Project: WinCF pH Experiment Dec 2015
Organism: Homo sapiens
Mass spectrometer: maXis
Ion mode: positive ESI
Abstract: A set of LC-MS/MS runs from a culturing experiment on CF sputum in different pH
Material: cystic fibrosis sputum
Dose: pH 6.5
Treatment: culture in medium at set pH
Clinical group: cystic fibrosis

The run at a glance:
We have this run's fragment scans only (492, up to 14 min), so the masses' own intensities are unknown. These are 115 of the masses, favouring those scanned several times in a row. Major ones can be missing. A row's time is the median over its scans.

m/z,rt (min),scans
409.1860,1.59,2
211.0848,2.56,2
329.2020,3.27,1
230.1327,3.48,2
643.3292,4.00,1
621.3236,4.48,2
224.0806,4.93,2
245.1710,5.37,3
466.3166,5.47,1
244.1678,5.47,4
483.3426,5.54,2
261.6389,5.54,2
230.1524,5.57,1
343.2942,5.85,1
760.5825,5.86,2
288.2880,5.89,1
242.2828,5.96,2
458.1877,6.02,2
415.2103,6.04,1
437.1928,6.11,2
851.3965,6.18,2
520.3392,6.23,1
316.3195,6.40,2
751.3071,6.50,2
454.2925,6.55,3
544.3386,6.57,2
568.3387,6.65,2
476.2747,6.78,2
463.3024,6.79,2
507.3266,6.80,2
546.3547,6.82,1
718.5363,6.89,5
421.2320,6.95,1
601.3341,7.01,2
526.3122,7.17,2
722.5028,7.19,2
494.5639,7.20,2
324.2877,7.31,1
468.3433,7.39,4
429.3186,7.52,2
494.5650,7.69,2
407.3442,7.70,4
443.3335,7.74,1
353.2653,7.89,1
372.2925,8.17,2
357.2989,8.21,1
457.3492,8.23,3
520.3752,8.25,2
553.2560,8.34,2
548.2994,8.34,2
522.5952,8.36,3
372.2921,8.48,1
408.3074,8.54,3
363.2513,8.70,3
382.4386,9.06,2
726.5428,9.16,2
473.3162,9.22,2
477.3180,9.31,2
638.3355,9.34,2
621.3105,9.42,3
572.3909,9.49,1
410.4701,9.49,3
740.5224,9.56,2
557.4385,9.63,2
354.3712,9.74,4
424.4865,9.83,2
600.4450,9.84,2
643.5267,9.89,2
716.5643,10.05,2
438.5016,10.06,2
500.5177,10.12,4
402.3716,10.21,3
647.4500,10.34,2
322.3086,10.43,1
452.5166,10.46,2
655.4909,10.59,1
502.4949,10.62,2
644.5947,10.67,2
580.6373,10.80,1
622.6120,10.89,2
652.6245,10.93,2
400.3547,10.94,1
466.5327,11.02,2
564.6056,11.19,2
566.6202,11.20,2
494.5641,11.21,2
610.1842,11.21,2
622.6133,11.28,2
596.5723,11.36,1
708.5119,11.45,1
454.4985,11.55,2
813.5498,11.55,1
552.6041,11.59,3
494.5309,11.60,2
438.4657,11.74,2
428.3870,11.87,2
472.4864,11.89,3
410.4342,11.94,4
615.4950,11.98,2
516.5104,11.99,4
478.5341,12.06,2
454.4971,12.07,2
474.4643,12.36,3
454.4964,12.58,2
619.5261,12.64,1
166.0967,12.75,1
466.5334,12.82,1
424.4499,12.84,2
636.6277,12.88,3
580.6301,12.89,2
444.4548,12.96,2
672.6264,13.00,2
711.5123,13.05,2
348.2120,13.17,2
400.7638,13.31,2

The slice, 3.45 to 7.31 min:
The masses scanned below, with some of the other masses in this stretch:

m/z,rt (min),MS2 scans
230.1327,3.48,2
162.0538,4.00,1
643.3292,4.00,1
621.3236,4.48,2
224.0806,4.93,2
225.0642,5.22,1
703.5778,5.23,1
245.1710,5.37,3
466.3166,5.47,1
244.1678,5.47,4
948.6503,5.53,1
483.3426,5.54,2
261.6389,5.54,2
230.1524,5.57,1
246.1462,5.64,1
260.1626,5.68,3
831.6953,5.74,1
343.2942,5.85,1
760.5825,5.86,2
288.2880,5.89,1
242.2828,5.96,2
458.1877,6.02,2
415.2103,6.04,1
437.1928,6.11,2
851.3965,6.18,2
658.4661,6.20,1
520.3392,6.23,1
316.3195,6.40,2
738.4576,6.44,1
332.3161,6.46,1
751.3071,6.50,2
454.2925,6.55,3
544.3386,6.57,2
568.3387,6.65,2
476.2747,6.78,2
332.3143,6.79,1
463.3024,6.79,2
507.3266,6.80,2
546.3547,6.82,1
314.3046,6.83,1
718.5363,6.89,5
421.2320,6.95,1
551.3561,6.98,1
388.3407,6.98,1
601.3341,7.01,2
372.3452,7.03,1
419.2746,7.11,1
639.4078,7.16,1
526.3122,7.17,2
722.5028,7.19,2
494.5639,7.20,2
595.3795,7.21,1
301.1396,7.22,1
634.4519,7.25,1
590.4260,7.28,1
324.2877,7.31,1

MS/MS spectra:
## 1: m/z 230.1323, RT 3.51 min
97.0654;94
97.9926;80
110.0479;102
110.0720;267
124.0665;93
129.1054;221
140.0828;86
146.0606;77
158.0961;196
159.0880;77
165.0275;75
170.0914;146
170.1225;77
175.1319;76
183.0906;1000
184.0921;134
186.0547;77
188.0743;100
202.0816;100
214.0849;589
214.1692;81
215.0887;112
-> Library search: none. No formula scored well. Low-mass fragments fit 97.0654 C6H9O+.

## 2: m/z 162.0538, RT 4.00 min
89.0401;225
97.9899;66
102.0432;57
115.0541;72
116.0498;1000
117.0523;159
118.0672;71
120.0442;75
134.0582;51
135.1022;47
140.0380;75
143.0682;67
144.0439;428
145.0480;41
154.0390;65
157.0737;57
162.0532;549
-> C9H8NO2+; most likely C9H7NO2 as [M+H]+. No structure assigned. A better scan would help confirm this. (p = 0.86).
Fragment ions: 162.0532 = precursor; 144.0439 = C9H6NO+; 120.0442 = C7H6NO+; 116.0498 = C8H6N+
Ranked candidates for C9H7NO2 [M+H]+: 2,8-Quinolinediol, O=c1ccc2cccc(O)c2[nH]1 (13%); quinoline-2,6-diol, Oc1ccc2nc(O)ccc2c1 (4%); 2,4-Quinolinediol, Oc1cc(O)c2ccccc2n1 (4%); Quinoline-4,8-diol, Oc1ccnc2c(O)cccc12 (3%); none of these (76%)

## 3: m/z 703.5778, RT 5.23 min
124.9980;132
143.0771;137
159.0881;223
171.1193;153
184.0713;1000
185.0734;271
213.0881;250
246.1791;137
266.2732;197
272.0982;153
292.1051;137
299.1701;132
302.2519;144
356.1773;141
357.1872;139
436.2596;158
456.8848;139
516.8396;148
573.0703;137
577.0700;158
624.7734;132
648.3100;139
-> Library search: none. No formula scored well.

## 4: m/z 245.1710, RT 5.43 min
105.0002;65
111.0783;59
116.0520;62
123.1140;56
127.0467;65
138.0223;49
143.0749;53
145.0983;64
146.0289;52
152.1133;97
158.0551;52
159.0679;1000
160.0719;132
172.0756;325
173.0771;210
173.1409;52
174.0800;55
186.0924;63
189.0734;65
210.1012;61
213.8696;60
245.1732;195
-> C16H22NO+; most likely C16H21NO as [M+H]+. No structure assigned. The selected precursor is its M+1 isotope peak. (p = 0.75)

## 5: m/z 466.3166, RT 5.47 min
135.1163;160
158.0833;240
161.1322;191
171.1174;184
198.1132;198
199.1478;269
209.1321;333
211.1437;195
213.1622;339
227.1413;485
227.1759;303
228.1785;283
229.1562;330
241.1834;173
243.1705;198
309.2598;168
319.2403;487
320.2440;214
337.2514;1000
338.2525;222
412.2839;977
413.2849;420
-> [M+H]+ of C26H43NO6, probably glycocholic acid, CC(CCC(=O)NCC(=O)O)C1CCC2C3C(O)CC4CC(O)CCC4(C)C3CC(O)C12C. (p = 0.83). Class: Steroids and steroid derivatives.
Fragment ions: 412.2839 = C26H38NO3+; 337.2514 = C24H33O+; 319.2403 = C24H31+; 229.1562 = C16H21O+; 227.1413 = C16H19O+; 213.1622 = C16H21+; 209.1321 = C16H17+; 199.1478 = C15H19+; 161.1322 = C12H17+; 135.1163 = C10H15+
Ranked candidates for C26H43NO6 [M+H]+: glycocholic acid, CC(CCC(=O)NCC(=O)O)C1CCC2C3C(O)CC4CC(O)CCC4(C)C3CC(O)C12C (83%); none of these (17%)

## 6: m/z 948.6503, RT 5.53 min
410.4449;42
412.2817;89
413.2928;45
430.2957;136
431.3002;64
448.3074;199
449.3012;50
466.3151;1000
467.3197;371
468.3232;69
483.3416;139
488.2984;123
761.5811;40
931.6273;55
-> Elutes with scan 5, and the two masses fit one molecule, C26H43NO6, as [M+H]+ there and [2M+NH4]+ here. The ion is then C52H90N3O12+.
Fragment ions: 931.6273 = C52H87N2O12+; 761.5811 = C41H81N2O10+; 488.2984 = C28H42NO6+; 466.3151 = C26H44NO6+; 448.3074 = C29H40N2O2+•; 413.2928 = C29H37N2+; 410.4449 = C26H56N3+

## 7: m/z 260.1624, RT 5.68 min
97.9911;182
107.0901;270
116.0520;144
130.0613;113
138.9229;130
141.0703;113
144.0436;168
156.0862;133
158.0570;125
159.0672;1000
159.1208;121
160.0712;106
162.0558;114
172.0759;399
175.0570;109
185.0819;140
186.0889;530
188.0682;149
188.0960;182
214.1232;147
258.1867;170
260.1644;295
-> C16H22NO2+; most likely C16H21NO2 as [M+H]+. No structure assigned. Much of the strong signal is not assigned to this ion.

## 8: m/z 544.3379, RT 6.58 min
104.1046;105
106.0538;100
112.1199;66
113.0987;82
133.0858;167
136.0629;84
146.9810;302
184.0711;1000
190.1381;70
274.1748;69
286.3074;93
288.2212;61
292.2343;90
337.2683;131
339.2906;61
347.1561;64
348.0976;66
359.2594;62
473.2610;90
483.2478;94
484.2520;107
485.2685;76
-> Tentative composition C28H51NO7P+. (p = 0.65). Class: Glycerophospholipids.
Fragment ions: 473.2610 = C24H42O7P+; 286.3074 = C18H40NO+

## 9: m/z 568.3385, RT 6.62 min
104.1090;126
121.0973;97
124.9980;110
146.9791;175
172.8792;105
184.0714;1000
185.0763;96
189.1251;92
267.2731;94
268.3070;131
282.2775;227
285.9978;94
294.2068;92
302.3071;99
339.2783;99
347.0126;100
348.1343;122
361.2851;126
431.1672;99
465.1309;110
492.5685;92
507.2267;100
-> Tentative composition C30H51NO7P+. A better scan would help confirm this. (p = 0.72).
Fragment ions: 348.1343 = C15H25O7P+•; 294.2068 = C17H28NO3+; 282.2775 = C18H36NO+; 184.0714 = C5H15NO4P+

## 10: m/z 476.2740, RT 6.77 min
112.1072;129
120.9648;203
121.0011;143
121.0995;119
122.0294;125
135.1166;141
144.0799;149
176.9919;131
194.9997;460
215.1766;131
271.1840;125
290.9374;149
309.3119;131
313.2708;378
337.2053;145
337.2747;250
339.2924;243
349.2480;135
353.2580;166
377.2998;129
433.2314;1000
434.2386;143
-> Tentative composition C21H44NNaO7P+. (p = 0.58). Class: Glycerophospholipids.
Fragment ions: 433.2314 = C19H39NaO7P+; 349.2480 = C18H38O4P+; 313.2708 = C19H37O3+; 176.9919 = C3H7NaO5P+; 144.0799 = C10H10N+; 135.1166 = C10H15+; 121.0011 = CH7NaO3P+

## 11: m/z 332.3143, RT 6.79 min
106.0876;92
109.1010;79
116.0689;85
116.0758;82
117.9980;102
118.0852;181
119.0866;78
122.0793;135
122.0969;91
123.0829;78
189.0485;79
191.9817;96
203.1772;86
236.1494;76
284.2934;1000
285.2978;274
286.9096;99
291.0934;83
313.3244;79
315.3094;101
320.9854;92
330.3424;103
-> Tentative composition C19H42NO3+. (p = 0.83).
Fragment ions: 284.2934 = C18H38NO+; 122.0969 = C8H12N+; 118.0852 = C5H12NO2+; 109.1010 = C8H13+

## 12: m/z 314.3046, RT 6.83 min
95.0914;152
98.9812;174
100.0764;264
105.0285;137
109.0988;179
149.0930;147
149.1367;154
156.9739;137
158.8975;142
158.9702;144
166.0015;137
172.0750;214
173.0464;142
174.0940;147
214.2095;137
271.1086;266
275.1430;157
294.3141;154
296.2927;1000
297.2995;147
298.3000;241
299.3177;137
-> Tentative composition C19H40NO2+. Much of the strong signal is not assigned to this ion.

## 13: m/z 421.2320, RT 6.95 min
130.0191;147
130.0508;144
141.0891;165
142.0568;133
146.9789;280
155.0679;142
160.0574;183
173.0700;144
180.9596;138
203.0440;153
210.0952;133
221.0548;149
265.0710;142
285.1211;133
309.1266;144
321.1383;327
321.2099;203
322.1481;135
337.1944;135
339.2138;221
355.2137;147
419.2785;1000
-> Tentative composition C18H39NaO7P+. A better scan would help confirm this. Much of the strong signal is not assigned to this ion.

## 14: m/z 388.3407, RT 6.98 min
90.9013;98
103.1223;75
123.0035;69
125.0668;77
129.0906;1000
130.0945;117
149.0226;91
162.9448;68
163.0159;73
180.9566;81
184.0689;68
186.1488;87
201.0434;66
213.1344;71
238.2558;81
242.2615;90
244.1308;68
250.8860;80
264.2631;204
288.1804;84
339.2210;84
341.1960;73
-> Tentative composition C22H46NO4+. (p = 0.68).
Fragment ions: 186.1488 = C10H20NO2+; 129.0906 = C7H13O2+

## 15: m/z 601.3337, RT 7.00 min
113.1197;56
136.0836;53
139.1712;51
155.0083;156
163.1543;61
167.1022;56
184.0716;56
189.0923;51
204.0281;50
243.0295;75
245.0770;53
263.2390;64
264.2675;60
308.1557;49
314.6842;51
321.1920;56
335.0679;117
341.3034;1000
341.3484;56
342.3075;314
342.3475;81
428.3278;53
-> A weak lead: LPI 18:0, C27H53O12P, [M+H]+. A better scan would help confirm this. (p = 0.56).
Fragment ions: 341.3034 = C21H41O3+; 245.0770 = C7H18O7P+; 243.0295 = C13H7O5+

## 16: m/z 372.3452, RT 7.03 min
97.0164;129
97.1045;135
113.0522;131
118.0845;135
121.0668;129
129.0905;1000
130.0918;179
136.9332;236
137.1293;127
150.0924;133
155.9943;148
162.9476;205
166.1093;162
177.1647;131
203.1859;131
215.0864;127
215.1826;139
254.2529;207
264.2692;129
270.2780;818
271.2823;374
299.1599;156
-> Tentative composition C22H46NO3+. Much of the strong signal is not assigned to this ion.

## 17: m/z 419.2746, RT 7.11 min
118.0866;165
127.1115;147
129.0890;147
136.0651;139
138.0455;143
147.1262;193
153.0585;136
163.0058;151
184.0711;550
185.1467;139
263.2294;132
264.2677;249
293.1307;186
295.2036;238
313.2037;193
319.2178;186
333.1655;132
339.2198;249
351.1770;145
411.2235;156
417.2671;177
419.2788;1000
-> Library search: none. No formula scored well. Low-mass fragments fit 118.0866 C5H12NO2+.

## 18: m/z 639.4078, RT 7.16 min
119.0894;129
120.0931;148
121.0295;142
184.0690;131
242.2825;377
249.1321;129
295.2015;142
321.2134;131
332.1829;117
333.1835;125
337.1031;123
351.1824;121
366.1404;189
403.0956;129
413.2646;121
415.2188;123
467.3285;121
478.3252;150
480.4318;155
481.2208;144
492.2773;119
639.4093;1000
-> Tentative composition C33H60NaO10+. This ion alone may not settle the call.

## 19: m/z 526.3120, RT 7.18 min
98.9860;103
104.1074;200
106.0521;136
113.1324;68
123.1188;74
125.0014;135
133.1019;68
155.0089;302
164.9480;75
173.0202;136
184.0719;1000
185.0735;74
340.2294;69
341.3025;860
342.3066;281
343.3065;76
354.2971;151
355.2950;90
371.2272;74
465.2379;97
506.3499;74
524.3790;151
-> A weak lead: LPS 18:0, C24H48NO9P, [M+H]+. (p = 0.54).
Fragment ions: 354.2971 = C21H40NO3+; 341.3025 = C21H41O3+; 184.0719 = C5H15NO4P+; 173.0202 = C3H10O6P+; 155.0089 = C3H8O5P+; 113.1324 = C8H17+; 104.1074 = C5H14NO+

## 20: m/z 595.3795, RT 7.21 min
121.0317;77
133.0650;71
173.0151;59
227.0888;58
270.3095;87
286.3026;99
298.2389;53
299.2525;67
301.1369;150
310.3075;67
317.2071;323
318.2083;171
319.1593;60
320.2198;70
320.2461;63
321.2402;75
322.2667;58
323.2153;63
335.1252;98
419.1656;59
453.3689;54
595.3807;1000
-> Tentative composition C31H56NaO9+. This ion alone may not settle the call.

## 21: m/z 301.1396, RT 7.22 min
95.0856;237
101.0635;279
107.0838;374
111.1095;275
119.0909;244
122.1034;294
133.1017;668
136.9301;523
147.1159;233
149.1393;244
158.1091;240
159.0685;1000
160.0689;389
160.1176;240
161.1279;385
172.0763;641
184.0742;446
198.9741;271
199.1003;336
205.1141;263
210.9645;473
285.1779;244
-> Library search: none. No formula scored well. Low-mass fragments fit 149.1393 C5H17N4O+, 147.1159 C11H15+, 133.1017 C10H13+, 95.0856 C7H11+.

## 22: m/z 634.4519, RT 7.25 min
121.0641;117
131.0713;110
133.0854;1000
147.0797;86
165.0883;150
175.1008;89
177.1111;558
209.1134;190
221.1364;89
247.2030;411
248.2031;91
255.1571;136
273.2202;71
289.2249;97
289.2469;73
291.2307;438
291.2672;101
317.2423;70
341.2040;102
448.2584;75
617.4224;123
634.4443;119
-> [M+NH4]+ of C33H60O10; best candidate, uncertain: Nonoxynol-9, CCCCCCCCCc1ccc(OCCOCCOCCOCCOCCOCCOCCOCCOCCO)cc1. (p = 0.50). Class: Phenol ethers.
Fragment ions: 634.4443 = precursor; 617.4224 = C33H61O10+; 291.2672 = C20H35O+; 291.2307 = C19H31O2+; 273.2202 = C19H29O+; 255.1571 = C14H23O4+; 247.2030 = C17H27O+; 221.1364 = C10H21O5+; 177.1111 = C8H17O4+; 147.0797 = C10H11O+; 133.0854 = C6H13O3+; 121.0641 = C8H9O+
Ranked candidates for C33H60O10 [M+NH4]+: Nonoxynol-9, CCCCCCCCCc1ccc(OCCOCCOCCOCCOCCOCCOCCOCCOCCO)cc1 (50%); CCC(C)CCC(CC)c1ccc(OCCOCCOCCOCCOCCOCCOCCOCCOCCO)cc1 (7%); CCC(C)CC(C)(CC)c1ccc(OCCOCCOCCOCCOCCOCCOCCOCCOCCO)cc1 (6%); CCCCCCC(C)(C)c1ccc(OCCOCCOCCOCCOCCOCCOCCOCCOCCO)cc1 (5%); none of these (32%)

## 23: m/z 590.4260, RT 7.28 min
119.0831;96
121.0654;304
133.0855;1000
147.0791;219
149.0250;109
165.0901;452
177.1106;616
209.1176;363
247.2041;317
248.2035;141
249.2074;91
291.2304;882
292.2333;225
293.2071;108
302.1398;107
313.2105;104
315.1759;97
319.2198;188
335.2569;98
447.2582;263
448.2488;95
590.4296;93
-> Tentatively CCCCCCCCCc1ccc(OCCOCCOCCOCCOCCOCCOCCOCCO)cc1 or a related isomer (C31H56O9, [M+NH4]+). (p = 0.51). Class: Benzene and substituted derivatives.
Fragment ions: 590.4296 = precursor; 447.2582 = C22H39O9+; 291.2304 = C19H31O2+; 247.2041 = C17H27O+; 209.1176 = C12H17O3+; 165.0901 = C10H13O2+; 147.0791 = C10H11O+; 121.0654 = C8H9O+
Ranked candidates for C31H56O9 [M+NH4]+: CCCCCCC(C)(C)c1ccc(OCCOCCOCCOCCOCCOCCOCCOCCO)cc1 (19%); CCCCCCCCCc1ccc(OCCOCCOCCOCCOCCOCCOCCOCCO)cc1 (19%); none of these (62%)

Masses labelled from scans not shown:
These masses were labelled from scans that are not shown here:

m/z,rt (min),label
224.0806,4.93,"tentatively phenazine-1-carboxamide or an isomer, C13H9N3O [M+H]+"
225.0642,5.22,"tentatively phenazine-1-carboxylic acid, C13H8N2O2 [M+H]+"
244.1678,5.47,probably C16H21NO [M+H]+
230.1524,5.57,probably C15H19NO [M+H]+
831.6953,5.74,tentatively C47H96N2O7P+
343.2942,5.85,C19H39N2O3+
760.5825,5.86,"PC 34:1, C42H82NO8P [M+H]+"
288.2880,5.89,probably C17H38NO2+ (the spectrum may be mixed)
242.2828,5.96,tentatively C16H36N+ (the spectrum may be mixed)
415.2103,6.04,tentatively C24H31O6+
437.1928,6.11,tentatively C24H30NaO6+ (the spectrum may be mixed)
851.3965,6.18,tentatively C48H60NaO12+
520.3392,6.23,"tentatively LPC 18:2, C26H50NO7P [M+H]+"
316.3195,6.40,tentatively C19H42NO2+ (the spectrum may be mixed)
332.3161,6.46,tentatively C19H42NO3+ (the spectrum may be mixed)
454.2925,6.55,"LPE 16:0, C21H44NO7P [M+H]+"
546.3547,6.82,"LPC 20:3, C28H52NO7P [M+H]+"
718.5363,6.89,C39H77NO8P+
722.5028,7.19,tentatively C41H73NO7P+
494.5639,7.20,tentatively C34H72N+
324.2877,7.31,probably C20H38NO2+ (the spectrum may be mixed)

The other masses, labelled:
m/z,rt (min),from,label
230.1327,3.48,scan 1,not assigned
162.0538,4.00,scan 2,probably C9H7NO2 [M+H]+
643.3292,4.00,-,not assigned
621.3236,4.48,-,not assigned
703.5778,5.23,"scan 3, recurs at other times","not assigned (perhaps background, or a peak's tail)"
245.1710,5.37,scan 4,perhaps an isotope peak of C16H22NO+
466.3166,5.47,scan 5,"likely glycocholic acid, C26H43NO6 [M+H]+"
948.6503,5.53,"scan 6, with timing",probably [2M+NH4]+ of the molecule that gives 466.3166 (likely glycocholic acid)
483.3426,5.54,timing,probably [M+NH4]+ of the molecule that gives 466.3166 (likely glycocholic acid)
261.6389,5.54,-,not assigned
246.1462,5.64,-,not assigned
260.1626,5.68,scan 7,probably C16H21NO2 [M+H]+ (the spectrum may be mixed)
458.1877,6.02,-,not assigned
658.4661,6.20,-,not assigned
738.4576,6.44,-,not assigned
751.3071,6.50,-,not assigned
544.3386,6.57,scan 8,tentatively C28H51NO7P+
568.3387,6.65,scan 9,tentatively C30H51NO7P+
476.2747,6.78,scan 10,tentatively C21H44NNaO7P+
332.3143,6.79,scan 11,tentatively C19H42NO3+
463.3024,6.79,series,"likely a PEG-type polymer or detergent, in a series 44.026 Da apart in neutral mass"
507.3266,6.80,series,"likely a PEG-type polymer or detergent, in a series 44.026 Da apart in neutral mass"
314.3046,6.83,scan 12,tentatively C19H40NO2+ (the spectrum may be mixed)
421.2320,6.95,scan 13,tentatively C18H39NaO7P+ (the spectrum may be mixed)
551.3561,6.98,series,"likely a PEG-type polymer or detergent, in a series 44.026 Da apart in neutral mass"
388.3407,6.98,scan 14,tentatively C22H46NO4+
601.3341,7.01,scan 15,"tentatively LPI 18:0, C27H53O12P [M+H]+"
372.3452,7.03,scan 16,tentatively C22H46NO3+ (the spectrum may be mixed)
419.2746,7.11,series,"likely a PEG-type polymer or detergent, in a series 44.026 Da apart in neutral mass"
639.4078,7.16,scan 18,"tentatively C33H60NaO10+, in a PEG-type series, so probably a contaminant"
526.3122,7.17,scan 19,"tentatively LPS 18:0, C24H48NO9P [M+H]+"
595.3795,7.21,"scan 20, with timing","probably [M+Na]+ of the molecule that gives 590.4260 (tentatively CCCCCCCCCc1ccc(OCCOCCOCCOCCOCCOCCOCCOCCO)cc1 or an isomer), usually a lab contaminant"
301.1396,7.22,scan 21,not assigned
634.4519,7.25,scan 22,"tentatively Nonoxynol-9, C33H60O10 [M+NH4]+, usually a lab contaminant"
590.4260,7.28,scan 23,"tentatively CCCCCCCCCc1ccc(OCCOCCOCCOCCOCCOCCOCCOCCO)cc1 or an isomer, C31H56O9 [M+NH4]+, usually a lab contaminant"

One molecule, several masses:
- At 5.47 min, 3 masses probably come from one molecule, likely glycocholic acid (C26H43NO6): 466.3166 [M+H]+, 483.3426 [M+NH4]+ and 948.6503 [2M+NH4]+.
- At 7.28 min, 2 masses probably come from one molecule, tentatively CCCCCCCCCc1ccc(OCCOCCOCCOCCOCCOCCOCCOCCO)cc1 or an isomer (C31H56O9), usually a lab contaminant: 590.4260 [M+NH4]+ and 595.3795 [M+Na]+.